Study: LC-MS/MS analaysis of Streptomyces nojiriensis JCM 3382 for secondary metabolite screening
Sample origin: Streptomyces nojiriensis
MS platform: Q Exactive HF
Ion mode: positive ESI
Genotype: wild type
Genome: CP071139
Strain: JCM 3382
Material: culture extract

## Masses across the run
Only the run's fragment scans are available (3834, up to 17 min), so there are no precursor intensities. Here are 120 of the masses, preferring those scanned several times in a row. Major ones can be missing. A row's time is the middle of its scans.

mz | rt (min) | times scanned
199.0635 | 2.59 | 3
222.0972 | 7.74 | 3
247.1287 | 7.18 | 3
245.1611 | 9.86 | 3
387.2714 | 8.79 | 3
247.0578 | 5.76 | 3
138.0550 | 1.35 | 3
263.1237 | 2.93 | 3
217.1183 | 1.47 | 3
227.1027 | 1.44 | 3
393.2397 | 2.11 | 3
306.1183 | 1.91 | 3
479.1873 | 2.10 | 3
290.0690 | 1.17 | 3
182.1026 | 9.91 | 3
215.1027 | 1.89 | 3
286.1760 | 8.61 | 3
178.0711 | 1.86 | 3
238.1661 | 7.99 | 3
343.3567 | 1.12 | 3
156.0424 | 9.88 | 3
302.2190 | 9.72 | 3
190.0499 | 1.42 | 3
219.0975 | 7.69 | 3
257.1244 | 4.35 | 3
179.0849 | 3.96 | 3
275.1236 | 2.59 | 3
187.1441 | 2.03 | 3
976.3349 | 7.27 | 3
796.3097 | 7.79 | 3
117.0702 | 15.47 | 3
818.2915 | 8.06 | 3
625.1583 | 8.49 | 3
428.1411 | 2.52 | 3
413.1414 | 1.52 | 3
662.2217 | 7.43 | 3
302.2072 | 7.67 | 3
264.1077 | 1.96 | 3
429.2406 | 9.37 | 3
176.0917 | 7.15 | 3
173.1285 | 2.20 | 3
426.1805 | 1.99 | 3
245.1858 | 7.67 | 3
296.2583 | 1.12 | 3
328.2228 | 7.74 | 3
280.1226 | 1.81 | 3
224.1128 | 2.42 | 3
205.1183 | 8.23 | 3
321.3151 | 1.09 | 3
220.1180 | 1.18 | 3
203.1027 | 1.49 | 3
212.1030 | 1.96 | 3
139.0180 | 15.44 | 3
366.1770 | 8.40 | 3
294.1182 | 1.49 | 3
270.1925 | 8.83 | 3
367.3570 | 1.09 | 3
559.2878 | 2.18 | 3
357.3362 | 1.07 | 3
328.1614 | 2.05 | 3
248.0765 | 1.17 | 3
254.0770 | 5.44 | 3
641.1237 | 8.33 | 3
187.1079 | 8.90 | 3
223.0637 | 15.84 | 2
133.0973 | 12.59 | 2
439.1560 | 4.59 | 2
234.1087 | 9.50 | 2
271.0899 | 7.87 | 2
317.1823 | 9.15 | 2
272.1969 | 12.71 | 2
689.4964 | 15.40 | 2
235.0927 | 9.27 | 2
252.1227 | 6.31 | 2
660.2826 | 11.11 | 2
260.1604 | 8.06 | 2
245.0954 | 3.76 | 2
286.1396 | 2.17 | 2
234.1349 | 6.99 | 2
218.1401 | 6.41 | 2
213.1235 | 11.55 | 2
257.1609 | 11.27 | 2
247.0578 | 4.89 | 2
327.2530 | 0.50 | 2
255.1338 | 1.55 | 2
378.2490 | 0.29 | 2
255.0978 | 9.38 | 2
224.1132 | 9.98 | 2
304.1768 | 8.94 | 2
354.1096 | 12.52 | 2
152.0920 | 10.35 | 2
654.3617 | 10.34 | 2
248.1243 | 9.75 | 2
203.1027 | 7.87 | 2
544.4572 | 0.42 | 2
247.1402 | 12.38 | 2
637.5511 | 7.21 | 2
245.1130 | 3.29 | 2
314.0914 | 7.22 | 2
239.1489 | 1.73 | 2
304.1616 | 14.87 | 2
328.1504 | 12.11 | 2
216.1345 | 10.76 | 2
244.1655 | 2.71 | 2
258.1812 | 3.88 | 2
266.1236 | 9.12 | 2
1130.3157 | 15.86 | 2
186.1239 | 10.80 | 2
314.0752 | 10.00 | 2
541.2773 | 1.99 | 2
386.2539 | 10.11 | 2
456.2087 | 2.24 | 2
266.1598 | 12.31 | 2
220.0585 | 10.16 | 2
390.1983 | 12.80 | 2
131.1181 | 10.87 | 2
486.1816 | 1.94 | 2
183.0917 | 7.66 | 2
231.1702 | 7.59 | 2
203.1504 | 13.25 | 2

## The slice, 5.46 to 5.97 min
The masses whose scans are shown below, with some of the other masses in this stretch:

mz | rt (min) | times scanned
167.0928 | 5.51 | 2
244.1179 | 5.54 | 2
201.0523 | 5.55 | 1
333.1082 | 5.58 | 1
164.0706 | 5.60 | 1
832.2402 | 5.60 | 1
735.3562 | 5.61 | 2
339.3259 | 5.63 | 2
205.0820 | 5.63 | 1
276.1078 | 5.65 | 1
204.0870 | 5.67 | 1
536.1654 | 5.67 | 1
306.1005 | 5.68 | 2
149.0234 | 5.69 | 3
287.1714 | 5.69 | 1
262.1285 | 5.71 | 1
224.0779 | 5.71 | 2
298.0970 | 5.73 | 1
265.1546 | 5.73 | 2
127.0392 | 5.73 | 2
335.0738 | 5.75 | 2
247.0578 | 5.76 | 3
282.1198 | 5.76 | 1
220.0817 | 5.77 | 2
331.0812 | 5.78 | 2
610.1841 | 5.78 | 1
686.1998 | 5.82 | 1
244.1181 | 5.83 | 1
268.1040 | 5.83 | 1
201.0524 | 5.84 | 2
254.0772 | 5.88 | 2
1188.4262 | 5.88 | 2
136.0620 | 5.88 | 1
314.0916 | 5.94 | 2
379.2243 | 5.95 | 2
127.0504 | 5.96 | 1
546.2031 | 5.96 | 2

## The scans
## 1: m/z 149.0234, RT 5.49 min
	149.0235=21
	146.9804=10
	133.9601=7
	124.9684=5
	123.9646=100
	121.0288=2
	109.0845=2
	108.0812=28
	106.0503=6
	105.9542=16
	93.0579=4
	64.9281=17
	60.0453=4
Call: The ion is C8H5O3+. May be an in-source fragment. Much of the strong signal is not assigned to this ion.

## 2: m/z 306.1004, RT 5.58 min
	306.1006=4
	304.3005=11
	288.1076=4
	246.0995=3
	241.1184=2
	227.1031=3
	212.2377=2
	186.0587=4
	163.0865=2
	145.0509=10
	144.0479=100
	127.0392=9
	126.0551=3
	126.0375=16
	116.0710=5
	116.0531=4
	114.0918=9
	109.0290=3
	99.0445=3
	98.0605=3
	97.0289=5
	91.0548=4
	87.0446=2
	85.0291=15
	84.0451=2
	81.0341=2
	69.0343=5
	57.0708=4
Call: Likely formula C12H19NO6S ([M+H]+, ion C12H20NO6S+). Estimated probability 0.92.
Ranked candidates for C12H19NO6S [M+H]+: Cc1ncsc1CCOC1OC(CO)C(O)C(O)C1O (in silico) (0.21); Cc1csc(CCOC2OC(CO)C(O)C(O)C2O)n1 (0.03); something else (0.76)
Annotated peaks: m/z 69.0343 C4H5O+; m/z 85.0291 C4H5O2+; m/z 97.0289 C5H5O2+; m/z 114.0918 C6H12NO+ (loss of C6H8O5S); m/z 116.0710 C5H10NO2+ (loss of C7H10O4S); m/z 126.0375 C6H8NS+ (loss of C6H12O6); m/z 127.0392 C6H7O3+ (loss of C6H13NO3S); m/z 144.0479 C6H10NOS+ (loss of C6H10O5); m/z 306.1006 C12H20NO6S+ (precursor)

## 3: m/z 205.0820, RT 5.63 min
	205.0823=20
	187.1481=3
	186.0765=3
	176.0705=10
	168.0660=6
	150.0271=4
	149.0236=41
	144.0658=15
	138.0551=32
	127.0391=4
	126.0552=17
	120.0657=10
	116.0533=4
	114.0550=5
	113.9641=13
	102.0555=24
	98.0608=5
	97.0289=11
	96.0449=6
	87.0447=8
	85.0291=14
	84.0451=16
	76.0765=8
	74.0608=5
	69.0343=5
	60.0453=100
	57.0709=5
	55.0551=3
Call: Small ions: 144.0658 C6H10NO3+, 138.0551 C7H8NO2+, 126.0552 C6H8NO2+, 120.0657 C4H10NO3+, 114.0550 C5H8NO2+, 102.0555 C4H8NO2+, 97.0289 C5H5O2+, 96.0449 C5H6NO+, 87.0447 C4H7O2+, 85.0291 C4H5O2+, 84.0451 C4H6NO+.

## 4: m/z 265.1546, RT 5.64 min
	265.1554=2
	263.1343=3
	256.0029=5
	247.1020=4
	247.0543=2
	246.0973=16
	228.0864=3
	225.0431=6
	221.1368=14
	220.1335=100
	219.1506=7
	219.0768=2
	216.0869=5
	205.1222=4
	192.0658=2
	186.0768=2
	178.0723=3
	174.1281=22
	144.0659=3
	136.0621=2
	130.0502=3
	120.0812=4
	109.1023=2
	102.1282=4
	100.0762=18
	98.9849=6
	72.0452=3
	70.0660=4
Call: Likely formula C14H20N2O3 ([M+H]+, ion C14H21N2O3+). Estimated probability 0.95. Likely class: Carboxylic acids and derivatives.
Annotated peaks: m/z 100.0762 C5H10NO+ (loss of C9H11NO2); m/z 120.0812 C8H10N+ (loss of C6H11NO3); m/z 174.1281 C12H16N+ (loss of C2H5NO3); m/z 205.1222 C13H17O2+ (loss of CH4N2O); m/z 219.1506 C13H19N2O+ (loss of CH2O2); m/z 220.1335 C13H18NO2+ (loss of CH3NO); m/z 265.1554 C14H21N2O3+ (precursor)

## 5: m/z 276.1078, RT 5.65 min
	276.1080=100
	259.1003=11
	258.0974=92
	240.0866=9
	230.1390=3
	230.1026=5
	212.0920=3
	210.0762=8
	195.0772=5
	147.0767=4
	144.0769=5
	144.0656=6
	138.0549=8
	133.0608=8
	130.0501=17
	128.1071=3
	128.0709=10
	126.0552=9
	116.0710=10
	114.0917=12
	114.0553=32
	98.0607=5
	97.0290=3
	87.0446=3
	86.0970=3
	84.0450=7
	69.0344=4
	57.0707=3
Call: Likely formula C11H17NO7 ([M+H]+, ion C11H18NO7+). Estimated probability 0.80.
Annotated peaks: m/z 69.0344 C4H5O+; m/z 84.0450 C4H6NO+ (loss of C7H12O6); m/z 98.0607 C5H8NO+ (loss of C6H10O6); m/z 114.0553 C5H8NO2+ (loss of C6H10O5); m/z 114.0917 C6H12NO+ (loss of C5H6O6); m/z 116.0710 C5H10NO2+ (loss of C6H8O5); m/z 126.0552 C6H8NO2+ (loss of C5H10O5); m/z 128.0709 C6H10NO2+ (loss of C5H8O5); m/z 130.0501 C5H8NO3+ (loss of C6H10O4); m/z 138.0549 C7H8NO2+ (loss of C4H10O5); m/z 144.0656 C6H10NO3+ (loss of C5H8O4); m/z 210.0762 C10H12NO4+; m/z 230.1026 C10H16NO5+ (loss of CH2O2); m/z 240.0866 C11H14NO5+ (loss of 2 H2O); m/z 258.0974 C11H16NO6+ (loss of H2O); m/z 276.1080 C11H18NO7+ (precursor)

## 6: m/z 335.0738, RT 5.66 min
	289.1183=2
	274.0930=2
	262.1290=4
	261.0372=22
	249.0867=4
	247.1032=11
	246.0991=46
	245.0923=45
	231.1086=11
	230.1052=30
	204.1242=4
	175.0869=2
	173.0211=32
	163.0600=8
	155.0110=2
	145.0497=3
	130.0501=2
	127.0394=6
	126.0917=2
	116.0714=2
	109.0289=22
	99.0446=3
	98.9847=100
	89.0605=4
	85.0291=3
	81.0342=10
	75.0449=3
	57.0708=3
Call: Likely formula C9H19O11P ([M+H]+, ion C9H20O11P+). Estimated probability 0.98.
Annotated peaks: m/z 81.0342 C5H5O+; m/z 89.0605 C4H9O2+; m/z 98.9847 H4O4P+; m/z 109.0289 C6H5O2+; m/z 127.0394 C6H7O3+; m/z 163.0600 C6H11O5+ (loss of C3H9O6P); m/z 173.0211 C3H10O6P+ (loss of C6H10O5); m/z 261.0372 C6H14O9P+ (loss of C3H6O2)

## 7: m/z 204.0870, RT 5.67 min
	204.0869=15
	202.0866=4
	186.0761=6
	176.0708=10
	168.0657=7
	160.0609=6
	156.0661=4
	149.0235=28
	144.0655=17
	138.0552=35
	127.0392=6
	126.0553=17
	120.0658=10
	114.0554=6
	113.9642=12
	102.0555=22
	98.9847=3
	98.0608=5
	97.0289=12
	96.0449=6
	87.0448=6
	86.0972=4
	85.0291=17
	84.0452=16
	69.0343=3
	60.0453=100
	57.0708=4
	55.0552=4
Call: The ion is C8H14NO5+. Estimated probability 1.00.
Annotated peaks: m/z 57.0708 C4H9+ (loss of C4H5NO5); m/z 60.0453 C2H6NO+ (loss of C6H8O4); m/z 84.0452 C4H6NO+ (loss of C4H8O4); m/z 85.0291 C4H5O2+ (loss of C4H9NO3); m/z 87.0448 C4H7O2+ (loss of C4H7NO3); m/z 96.0449 C5H6NO+ (loss of C3H8O4); m/z 97.0289 C5H5O2+ (loss of C3H9NO3); m/z 98.0608 C5H8NO+ (loss of C3H6O4); m/z 102.0555 C4H8NO2+ (loss of C4H6O3); m/z 114.0554 C5H8NO2+ (loss of C3H6O3); m/z 120.0658 C4H10NO3+ (loss of C4H4O2); m/z 126.0553 C6H8NO2+ (loss of C2H6O3); m/z 127.0392 C6H7O3+ (loss of C2H7NO2); m/z 138.0552 C7H8NO2+; m/z 144.0655 C6H10NO3+ (loss of C2H4O2); m/z 160.0609 C6H10NO4+ (loss of C2H4O); m/z 168.0657 C8H10NO3+ (loss of 2 H2O); m/z 186.0761 C8H12NO4+ (loss of H2O); m/z 204.0869 C8H14NO5+ (precursor)

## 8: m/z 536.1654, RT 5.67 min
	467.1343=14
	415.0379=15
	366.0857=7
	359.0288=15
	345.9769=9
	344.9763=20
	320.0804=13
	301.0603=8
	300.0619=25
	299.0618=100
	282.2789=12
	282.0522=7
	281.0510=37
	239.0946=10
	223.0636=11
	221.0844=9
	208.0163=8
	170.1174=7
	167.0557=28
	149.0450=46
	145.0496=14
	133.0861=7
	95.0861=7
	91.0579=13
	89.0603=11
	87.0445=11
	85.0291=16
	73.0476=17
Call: Small ions: 149.0450 C5H9O5+, 145.0496 C6H9O4+, 133.0861 C6H13O3+, 95.0861 C7H11+, 89.0603 C4H9O2+, 87.0445 C4H7O2+.

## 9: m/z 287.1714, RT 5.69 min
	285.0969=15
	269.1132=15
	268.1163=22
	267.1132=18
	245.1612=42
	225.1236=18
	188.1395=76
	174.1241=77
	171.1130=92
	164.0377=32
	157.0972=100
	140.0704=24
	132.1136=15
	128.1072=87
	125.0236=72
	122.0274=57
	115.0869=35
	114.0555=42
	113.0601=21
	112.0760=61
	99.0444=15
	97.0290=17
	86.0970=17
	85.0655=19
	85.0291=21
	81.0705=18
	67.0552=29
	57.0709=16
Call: Best ion formula, uncertain: C12H23N4O4+. Estimated probability 0.66.
Annotated peaks: m/z 57.0709 C4H9+; m/z 67.0552 C5H7+; m/z 81.0705 C6H9+; m/z 85.0291 C4H5O2+; m/z 85.0655 C5H9O+; m/z 86.0970 C5H12N+; m/z 97.0290 C5H5O2+ (loss of C7H18N4O2); m/z 99.0444 C5H7O2+ (loss of C7H16N4O2); m/z 112.0760 C6H10NO+ (loss of C6H13N3O3); m/z 113.0601 C6H9O2+ (loss of C6H14N4O2); m/z 114.0555 C5H8NO2+ (loss of C7H15N3O2); m/z 115.0869 C5H11N2O+ (loss of C7H12N2O3); m/z 125.0236 C6H5O3+ (loss of C6H18N4O); m/z 128.1072 C7H14NO+ (loss of C5H9N3O3); m/z 132.1136 C5H14N3O+ (loss of C7H9NO3); m/z 140.0704 C7H10NO2+ (loss of C5H13N3O2); m/z 157.0972 C7H13N2O2+ (loss of C5H10N2O2); m/z 171.1130 C8H15N2O2+ (loss of C4H8N2O2); m/z 174.1241 C7H16N3O2+ (loss of C5H7NO2); m/z 188.1395 C8H18N3O2+ (loss of C4H5NO2); m/z 225.1236 C11H17N2O3+ (loss of CH6N2O); m/z 245.1612 C10H21N4O3+ (loss of C2H2O)

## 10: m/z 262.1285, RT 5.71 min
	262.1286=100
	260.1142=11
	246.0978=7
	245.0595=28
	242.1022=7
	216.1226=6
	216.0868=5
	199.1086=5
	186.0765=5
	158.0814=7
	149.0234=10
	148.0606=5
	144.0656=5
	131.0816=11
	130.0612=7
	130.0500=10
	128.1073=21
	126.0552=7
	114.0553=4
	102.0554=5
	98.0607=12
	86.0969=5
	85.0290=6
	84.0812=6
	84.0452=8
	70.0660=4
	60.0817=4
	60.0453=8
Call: Best ion formula, uncertain: C11H20NO6+. Estimated probability 0.77.
Annotated peaks: m/z 60.0453 C2H6NO+; m/z 60.0817 C3H10N+; m/z 70.0660 C4H8N+ (loss of C7H12O6); m/z 84.0452 C4H6NO+ (loss of C7H14O5); m/z 84.0812 C5H10N+ (loss of C6H10O6); m/z 85.0290 C4H5O2+ (loss of C7H15NO4); m/z 86.0969 C5H12N+ (loss of C6H8O6); m/z 98.0607 C5H8NO+ (loss of C6H12O5); m/z 102.0554 C4H8NO2+ (loss of C7H12O4); m/z 114.0553 C5H8NO2+ (loss of C6H12O4); m/z 126.0552 C6H8NO2+ (loss of C5H12O4); m/z 128.1073 C7H14NO+ (loss of C4H6O5); m/z 130.0500 C5H8NO3+ (loss of C6H12O3); m/z 144.0656 C6H10NO3+ (loss of C5H10O3); m/z 148.0606 C5H10NO4+ (loss of C6H10O2); m/z 149.0234 C8H5O3+; m/z 158.0814 C7H12NO3+ (loss of C4H8O3); m/z 186.0765 C8H12NO4+ (loss of C3H8O2); m/z 216.0868 C9H14NO5+ (loss of C2H6O); m/z 216.1226 C10H18NO4+ (loss of CH2O2); m/z 246.0978 C10H16NO6+ (loss of CH4); m/z 262.1286 C11H20NO6+ (precursor)

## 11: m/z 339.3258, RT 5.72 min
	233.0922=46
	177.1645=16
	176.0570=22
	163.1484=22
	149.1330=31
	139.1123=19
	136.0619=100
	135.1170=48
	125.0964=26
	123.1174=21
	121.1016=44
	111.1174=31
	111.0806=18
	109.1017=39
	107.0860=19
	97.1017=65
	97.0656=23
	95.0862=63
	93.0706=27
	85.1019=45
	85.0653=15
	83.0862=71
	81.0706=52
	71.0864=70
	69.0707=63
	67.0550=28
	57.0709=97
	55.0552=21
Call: The ion is C22H43O2+. Estimated probability 1.00.
Annotated peaks: m/z 55.0552 C4H7+; m/z 57.0709 C4H9+; m/z 67.0550 C5H7+; m/z 69.0707 C5H9+; m/z 71.0864 C5H11+; m/z 81.0706 C6H9+; m/z 83.0862 C6H11+; m/z 85.0653 C5H9O+; m/z 85.1019 C6H13+; m/z 93.0706 C7H9+; m/z 95.0862 C7H11+; m/z 97.0656 C6H9O+; m/z 97.1017 C7H13+; m/z 107.0860 C8H11+; m/z 109.1017 C8H13+; m/z 111.0806 C7H11O+; m/z 111.1174 C8H15+; m/z 121.1016 C9H13+; m/z 123.1174 C9H15+; m/z 125.0964 C8H13O+; m/z 135.1170 C10H15+; m/z 139.1123 C9H15O+; m/z 149.1330 C11H17+; m/z 163.1484 C12H19+; m/z 177.1645 C13H21+

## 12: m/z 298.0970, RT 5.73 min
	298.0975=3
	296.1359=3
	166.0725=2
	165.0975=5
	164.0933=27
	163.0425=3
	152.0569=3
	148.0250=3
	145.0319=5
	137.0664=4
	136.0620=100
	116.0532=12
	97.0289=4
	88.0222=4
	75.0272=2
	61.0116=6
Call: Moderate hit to 5'-methylthioadenosine, CSCC1OC(n2cnc3c(N)ncnc32)C(O)C1O; C11H15N5O3S as [M+H]+. The formula is firmer than the structure. Compound class: Nucleosides, nucleotides, and analogues / 5-deoxyribonucleosides.
Annotated peaks: m/z 61.0116 C2H5S+; m/z 75.0272 C3H7S+; m/z 97.0289 C5H5O2+; m/z 136.0620 C5H6N5+ (loss of C6H10O3S); m/z 145.0319 C6H9O2S+ (loss of C5H7N5O); m/z 163.0425 C6H11O3S+ (loss of C5H5N5); m/z 298.0975 C11H16N5O3S+ (precursor)

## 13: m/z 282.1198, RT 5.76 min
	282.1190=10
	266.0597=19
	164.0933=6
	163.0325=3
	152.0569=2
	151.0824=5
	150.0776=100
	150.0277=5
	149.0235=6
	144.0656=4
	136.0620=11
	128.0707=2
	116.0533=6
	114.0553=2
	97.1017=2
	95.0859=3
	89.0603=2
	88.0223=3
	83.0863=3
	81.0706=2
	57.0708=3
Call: The ion is C11H16N5O4+. Estimated probability 1.00. Likely class: Purine nucleosides.
Annotated peaks: m/z 136.0620 C5H6N5+ (loss of C6H10O4); m/z 149.0235 C8H5O3+ (loss of C3H11N5O); m/z 150.0776 C6H8N5+ (loss of C5H8O4); m/z 164.0933 C7H10N5+ (loss of C4H6O4); m/z 282.1190 C11H16N5O4+ (precursor)

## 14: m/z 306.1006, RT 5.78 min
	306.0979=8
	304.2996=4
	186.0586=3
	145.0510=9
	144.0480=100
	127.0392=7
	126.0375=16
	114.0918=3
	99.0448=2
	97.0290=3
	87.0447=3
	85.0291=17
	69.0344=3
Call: Likely formula C12H19NO6S ([M+H]+, ion C12H20NO6S+). Estimated probability 0.96.
Ranked candidates for C12H19NO6S [M+H]+: Cc1ncsc1CCOC1OC(CO)C(O)C(O)C1O (in silico) (0.21); Cc1csc(CCOC2OC(CO)C(O)C(O)C2O)n1 (0.03); something else (0.76)
Annotated peaks: m/z 85.0291 C4H5O2+; m/z 126.0375 C6H8NS+ (loss of C6H12O6); m/z 144.0480 C6H10NOS+ (loss of C6H10O5); m/z 306.0979 C12H20NO6S+ (precursor)

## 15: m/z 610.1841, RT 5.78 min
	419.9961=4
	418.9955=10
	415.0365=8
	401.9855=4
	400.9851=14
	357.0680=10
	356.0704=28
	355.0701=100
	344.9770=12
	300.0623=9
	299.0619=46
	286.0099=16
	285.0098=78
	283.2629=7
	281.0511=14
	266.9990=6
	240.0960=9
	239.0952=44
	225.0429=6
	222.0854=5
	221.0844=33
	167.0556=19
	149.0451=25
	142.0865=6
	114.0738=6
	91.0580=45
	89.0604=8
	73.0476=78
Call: Small ions: 149.0451 C5H9O5+, 142.0865 C7H12NO2+, 89.0604 C4H9O2+.

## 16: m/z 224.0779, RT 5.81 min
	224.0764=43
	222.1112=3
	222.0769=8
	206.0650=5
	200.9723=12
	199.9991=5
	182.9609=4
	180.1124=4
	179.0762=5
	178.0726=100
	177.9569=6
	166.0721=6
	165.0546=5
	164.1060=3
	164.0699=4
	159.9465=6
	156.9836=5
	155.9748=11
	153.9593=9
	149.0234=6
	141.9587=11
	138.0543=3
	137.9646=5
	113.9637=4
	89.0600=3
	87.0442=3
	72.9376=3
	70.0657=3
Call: Best ion formula, uncertain: C8H10N5O3+. The call may need more than this one scan. Estimated probability 0.83.
Ranked candidates for C8H9N5O3 [M+H]+: 2-[(6-oxo-1,7-dihydropurin-2-yl)amino]propanoic acid, CC(Nc1nc2nc[nH]c2c(=O)[nH]1)C(=O)O (0.35); 2-[(1-hydroxy-2-oxopropyl)amino]-1,7-dihydropurin-6-one, CC(=O)C(O)Nc1nc2nc[nH]c2c(=O)[nH]1 (0.03); something else (0.62)
Annotated peaks: m/z 166.0721 C6H8N5O+ (loss of C2H2O2); m/z 178.0726 C7H8N5O+ (loss of CH2O2); m/z 224.0764 C8H10N5O3+ (precursor)

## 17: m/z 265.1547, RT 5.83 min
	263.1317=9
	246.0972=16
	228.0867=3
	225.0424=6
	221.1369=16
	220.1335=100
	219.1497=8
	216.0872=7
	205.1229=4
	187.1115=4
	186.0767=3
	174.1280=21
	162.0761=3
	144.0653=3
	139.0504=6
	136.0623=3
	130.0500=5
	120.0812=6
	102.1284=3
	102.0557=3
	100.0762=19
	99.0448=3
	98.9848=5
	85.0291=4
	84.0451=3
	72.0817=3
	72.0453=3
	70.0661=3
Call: Likely formula C14H20N2O3 ([M+H]+, ion C14H21N2O3+). Estimated probability 0.94. Likely class: Carboxylic acids and derivatives.
Annotated peaks: m/z 85.0291 C4H5O2+ (loss of C10H16N2O); m/z 100.0762 C5H10NO+ (loss of C9H11NO2); m/z 120.0812 C8H10N+ (loss of C6H11NO3); m/z 130.0500 C5H8NO3+ (loss of C9H13N); m/z 139.0504 C6H7N2O2+ (loss of C8H14O); m/z 174.1280 C12H16N+ (loss of C2H5NO3); m/z 219.1497 C13H19N2O+ (loss of CH2O2); m/z 220.1335 C13H18NO2+ (loss of CH3NO)

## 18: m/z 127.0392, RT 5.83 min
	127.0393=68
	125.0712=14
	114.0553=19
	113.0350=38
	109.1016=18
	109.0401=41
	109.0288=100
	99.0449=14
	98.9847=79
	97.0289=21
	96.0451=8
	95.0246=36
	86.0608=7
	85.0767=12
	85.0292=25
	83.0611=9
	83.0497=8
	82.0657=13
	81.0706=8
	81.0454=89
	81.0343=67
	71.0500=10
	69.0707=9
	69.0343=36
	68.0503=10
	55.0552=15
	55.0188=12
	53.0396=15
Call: The ion is C6H7O3+. This scan alone may not settle the call.

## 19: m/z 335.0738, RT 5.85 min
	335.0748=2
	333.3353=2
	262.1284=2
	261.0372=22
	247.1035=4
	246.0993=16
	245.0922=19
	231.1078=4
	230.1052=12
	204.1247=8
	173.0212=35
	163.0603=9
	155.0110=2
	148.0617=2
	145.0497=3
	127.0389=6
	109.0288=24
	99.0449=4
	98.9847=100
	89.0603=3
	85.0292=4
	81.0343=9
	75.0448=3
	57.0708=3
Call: Likely formula C9H19O11P ([M+H]+, ion C9H20O11P+). Estimated probability 0.96. Likely class: Glycerophospholipids.
Ranked candidates for C9H19O11P [M+H]+: Glycerylphosphoinositol, O=P(O)(OCC(O)CO)OC1C(O)C(O)C(O)C(O)C1O (0.24); O=P(O)(OCC(O)CO)OC1OC(CO)C(O)C(O)C1O (0.04); O=P(O)(OC(CO)CO)OC1C(O)C(O)C(O)C(O)C1O (in silico) (0.03); something else (0.69)
Annotated peaks: m/z 81.0343 C5H5O+; m/z 98.9847 H4O4P+; m/z 109.0288 C6H5O2+; m/z 127.0389 C6H7O3+; m/z 163.0603 C6H11O5+ (loss of C3H9O6P); m/z 173.0212 C3H10O6P+ (loss of C6H10O5); m/z 261.0372 C6H14O9P+ (loss of C3H6O2); m/z 335.0748 C9H20O11P+ (precursor)

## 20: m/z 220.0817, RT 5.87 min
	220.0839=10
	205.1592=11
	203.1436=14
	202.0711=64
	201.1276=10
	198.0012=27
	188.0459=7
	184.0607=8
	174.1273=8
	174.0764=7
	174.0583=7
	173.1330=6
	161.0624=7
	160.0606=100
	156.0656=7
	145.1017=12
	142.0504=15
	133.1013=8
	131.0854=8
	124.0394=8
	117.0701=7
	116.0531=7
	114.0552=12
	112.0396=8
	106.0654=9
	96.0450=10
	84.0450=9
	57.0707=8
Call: Likely formula C8H13NO6 ([M+H]+, ion C8H14NO6+). Estimated probability 0.77.
Ranked candidates for C8H13NO6 [M+H]+: CC(=O)NC1C(=O)OC(CO)C(O)C1O (0.18); something else (0.82)
Annotated peaks: m/z 57.0707 C4H9+ (loss of C4H5NO6); m/z 84.0450 C4H6NO+ (loss of C4H8O5); m/z 96.0450 C5H6NO+ (loss of C3H8O5); m/z 106.0654 C7H8N+; m/z 112.0396 C5H6NO2+ (loss of C3H8O4); m/z 114.0552 C5H8NO2+ (loss of C3H6O4); m/z 124.0394 C6H6NO2+; m/z 142.0504 C6H8NO3+ (loss of C2H6O3); m/z 156.0656 C7H10NO3+ (loss of CH2O2 + H2O); m/z 160.0606 C6H10NO4+ (loss of C2H4O2); m/z 174.0764 C7H12NO4+ (loss of CH2O2); m/z 184.0607 C8H10NO4+ (loss of 2 H2O); m/z 202.0711 C8H12NO5+ (loss of H2O); m/z 220.0839 C8H14NO6+ (precursor)

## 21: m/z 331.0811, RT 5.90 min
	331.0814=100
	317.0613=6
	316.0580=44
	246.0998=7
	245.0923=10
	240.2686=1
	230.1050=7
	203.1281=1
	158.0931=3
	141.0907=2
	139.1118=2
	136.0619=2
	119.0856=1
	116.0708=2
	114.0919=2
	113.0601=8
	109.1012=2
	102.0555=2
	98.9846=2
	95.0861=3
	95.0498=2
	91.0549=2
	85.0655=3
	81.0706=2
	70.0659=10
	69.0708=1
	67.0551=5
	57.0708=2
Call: Small ions: 158.0931 C6H12N3O2+, 113.0601 C6H9O2+, 95.0861 C7H11+, 85.0655 C5H9O+.

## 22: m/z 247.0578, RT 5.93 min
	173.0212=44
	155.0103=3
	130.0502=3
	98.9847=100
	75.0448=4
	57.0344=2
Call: Likely glycero-3-phospho-(1'-glycerol), O=P(O)(OCC(O)CO)OCC(O)CO (C6H15O8P, [M+H]+). Estimated probability 0.72.
Ranked candidates for C6H15O8P [M+H]+: glycero-3-phospho-(1'-glycerol), O=P(O)(OCC(O)CO)OCC(O)CO (0.72); O=P(O)(OCC(O)CO)OC(CO)CO (0.04); something else (0.24)
Annotated peaks: m/z 98.9847 H4O4P+ (loss of C6H12O4); m/z 173.0212 C3H10O6P+ (loss of C3H6O2)

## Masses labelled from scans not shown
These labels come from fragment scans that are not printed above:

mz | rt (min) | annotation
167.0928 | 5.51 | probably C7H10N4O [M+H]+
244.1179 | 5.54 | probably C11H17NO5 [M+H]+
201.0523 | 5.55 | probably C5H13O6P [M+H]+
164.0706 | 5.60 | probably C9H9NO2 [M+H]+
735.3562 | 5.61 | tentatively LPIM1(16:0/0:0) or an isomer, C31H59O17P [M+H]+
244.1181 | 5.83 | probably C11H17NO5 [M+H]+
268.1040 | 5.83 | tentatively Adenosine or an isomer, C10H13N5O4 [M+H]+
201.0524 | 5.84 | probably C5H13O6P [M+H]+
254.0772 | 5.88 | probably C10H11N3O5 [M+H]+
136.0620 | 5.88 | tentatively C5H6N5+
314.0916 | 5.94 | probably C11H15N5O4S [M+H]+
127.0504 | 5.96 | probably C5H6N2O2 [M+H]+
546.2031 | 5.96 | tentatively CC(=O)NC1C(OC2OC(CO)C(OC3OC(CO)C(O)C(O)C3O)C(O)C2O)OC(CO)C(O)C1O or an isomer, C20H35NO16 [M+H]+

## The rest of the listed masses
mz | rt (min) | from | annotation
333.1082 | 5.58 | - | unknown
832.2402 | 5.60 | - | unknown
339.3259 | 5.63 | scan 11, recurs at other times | C22H43O2+ (perhaps background, or a peak's tail)
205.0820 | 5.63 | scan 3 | unknown
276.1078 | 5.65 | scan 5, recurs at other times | probably C11H17NO7 [M+H]+ (perhaps background, or a peak's tail)
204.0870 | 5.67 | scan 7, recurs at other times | C8H14NO5+ (perhaps background, or a peak's tail)
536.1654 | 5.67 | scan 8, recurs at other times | unknown (perhaps background, or a peak's tail)
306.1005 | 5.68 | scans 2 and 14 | probably C12H19NO6S [M+H]+
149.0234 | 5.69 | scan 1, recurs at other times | probably C8H5O3+ (the spectrum may be mixed) (perhaps background, or a peak's tail)
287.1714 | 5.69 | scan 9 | tentatively C12H23N4O4+
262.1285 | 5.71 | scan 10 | tentatively C11H20NO6+
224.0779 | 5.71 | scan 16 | tentatively C8H10N5O3+
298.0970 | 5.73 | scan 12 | tentatively 5'-methylthioadenosine or an isomer, C11H15N5O3S [M+H]+
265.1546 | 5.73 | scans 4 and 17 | probably C14H20N2O3 [M+H]+
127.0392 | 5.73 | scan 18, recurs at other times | probably C6H7O3+ (perhaps background, or a peak's tail)
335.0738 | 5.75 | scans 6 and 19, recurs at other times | probably C9H19O11P [M+H]+ (perhaps background, or a peak's tail)
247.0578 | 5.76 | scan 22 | likely glycero-3-phospho-(1'-glycerol), C6H15O8P [M+H]+
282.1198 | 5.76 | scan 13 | C11H16N5O4+
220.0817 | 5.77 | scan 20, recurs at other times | probably C8H13NO6 [M+H]+ (perhaps background, or a peak's tail)
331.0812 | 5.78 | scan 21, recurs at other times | unknown (perhaps background, or a peak's tail)
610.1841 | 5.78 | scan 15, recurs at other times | unknown (perhaps background, or a peak's tail)
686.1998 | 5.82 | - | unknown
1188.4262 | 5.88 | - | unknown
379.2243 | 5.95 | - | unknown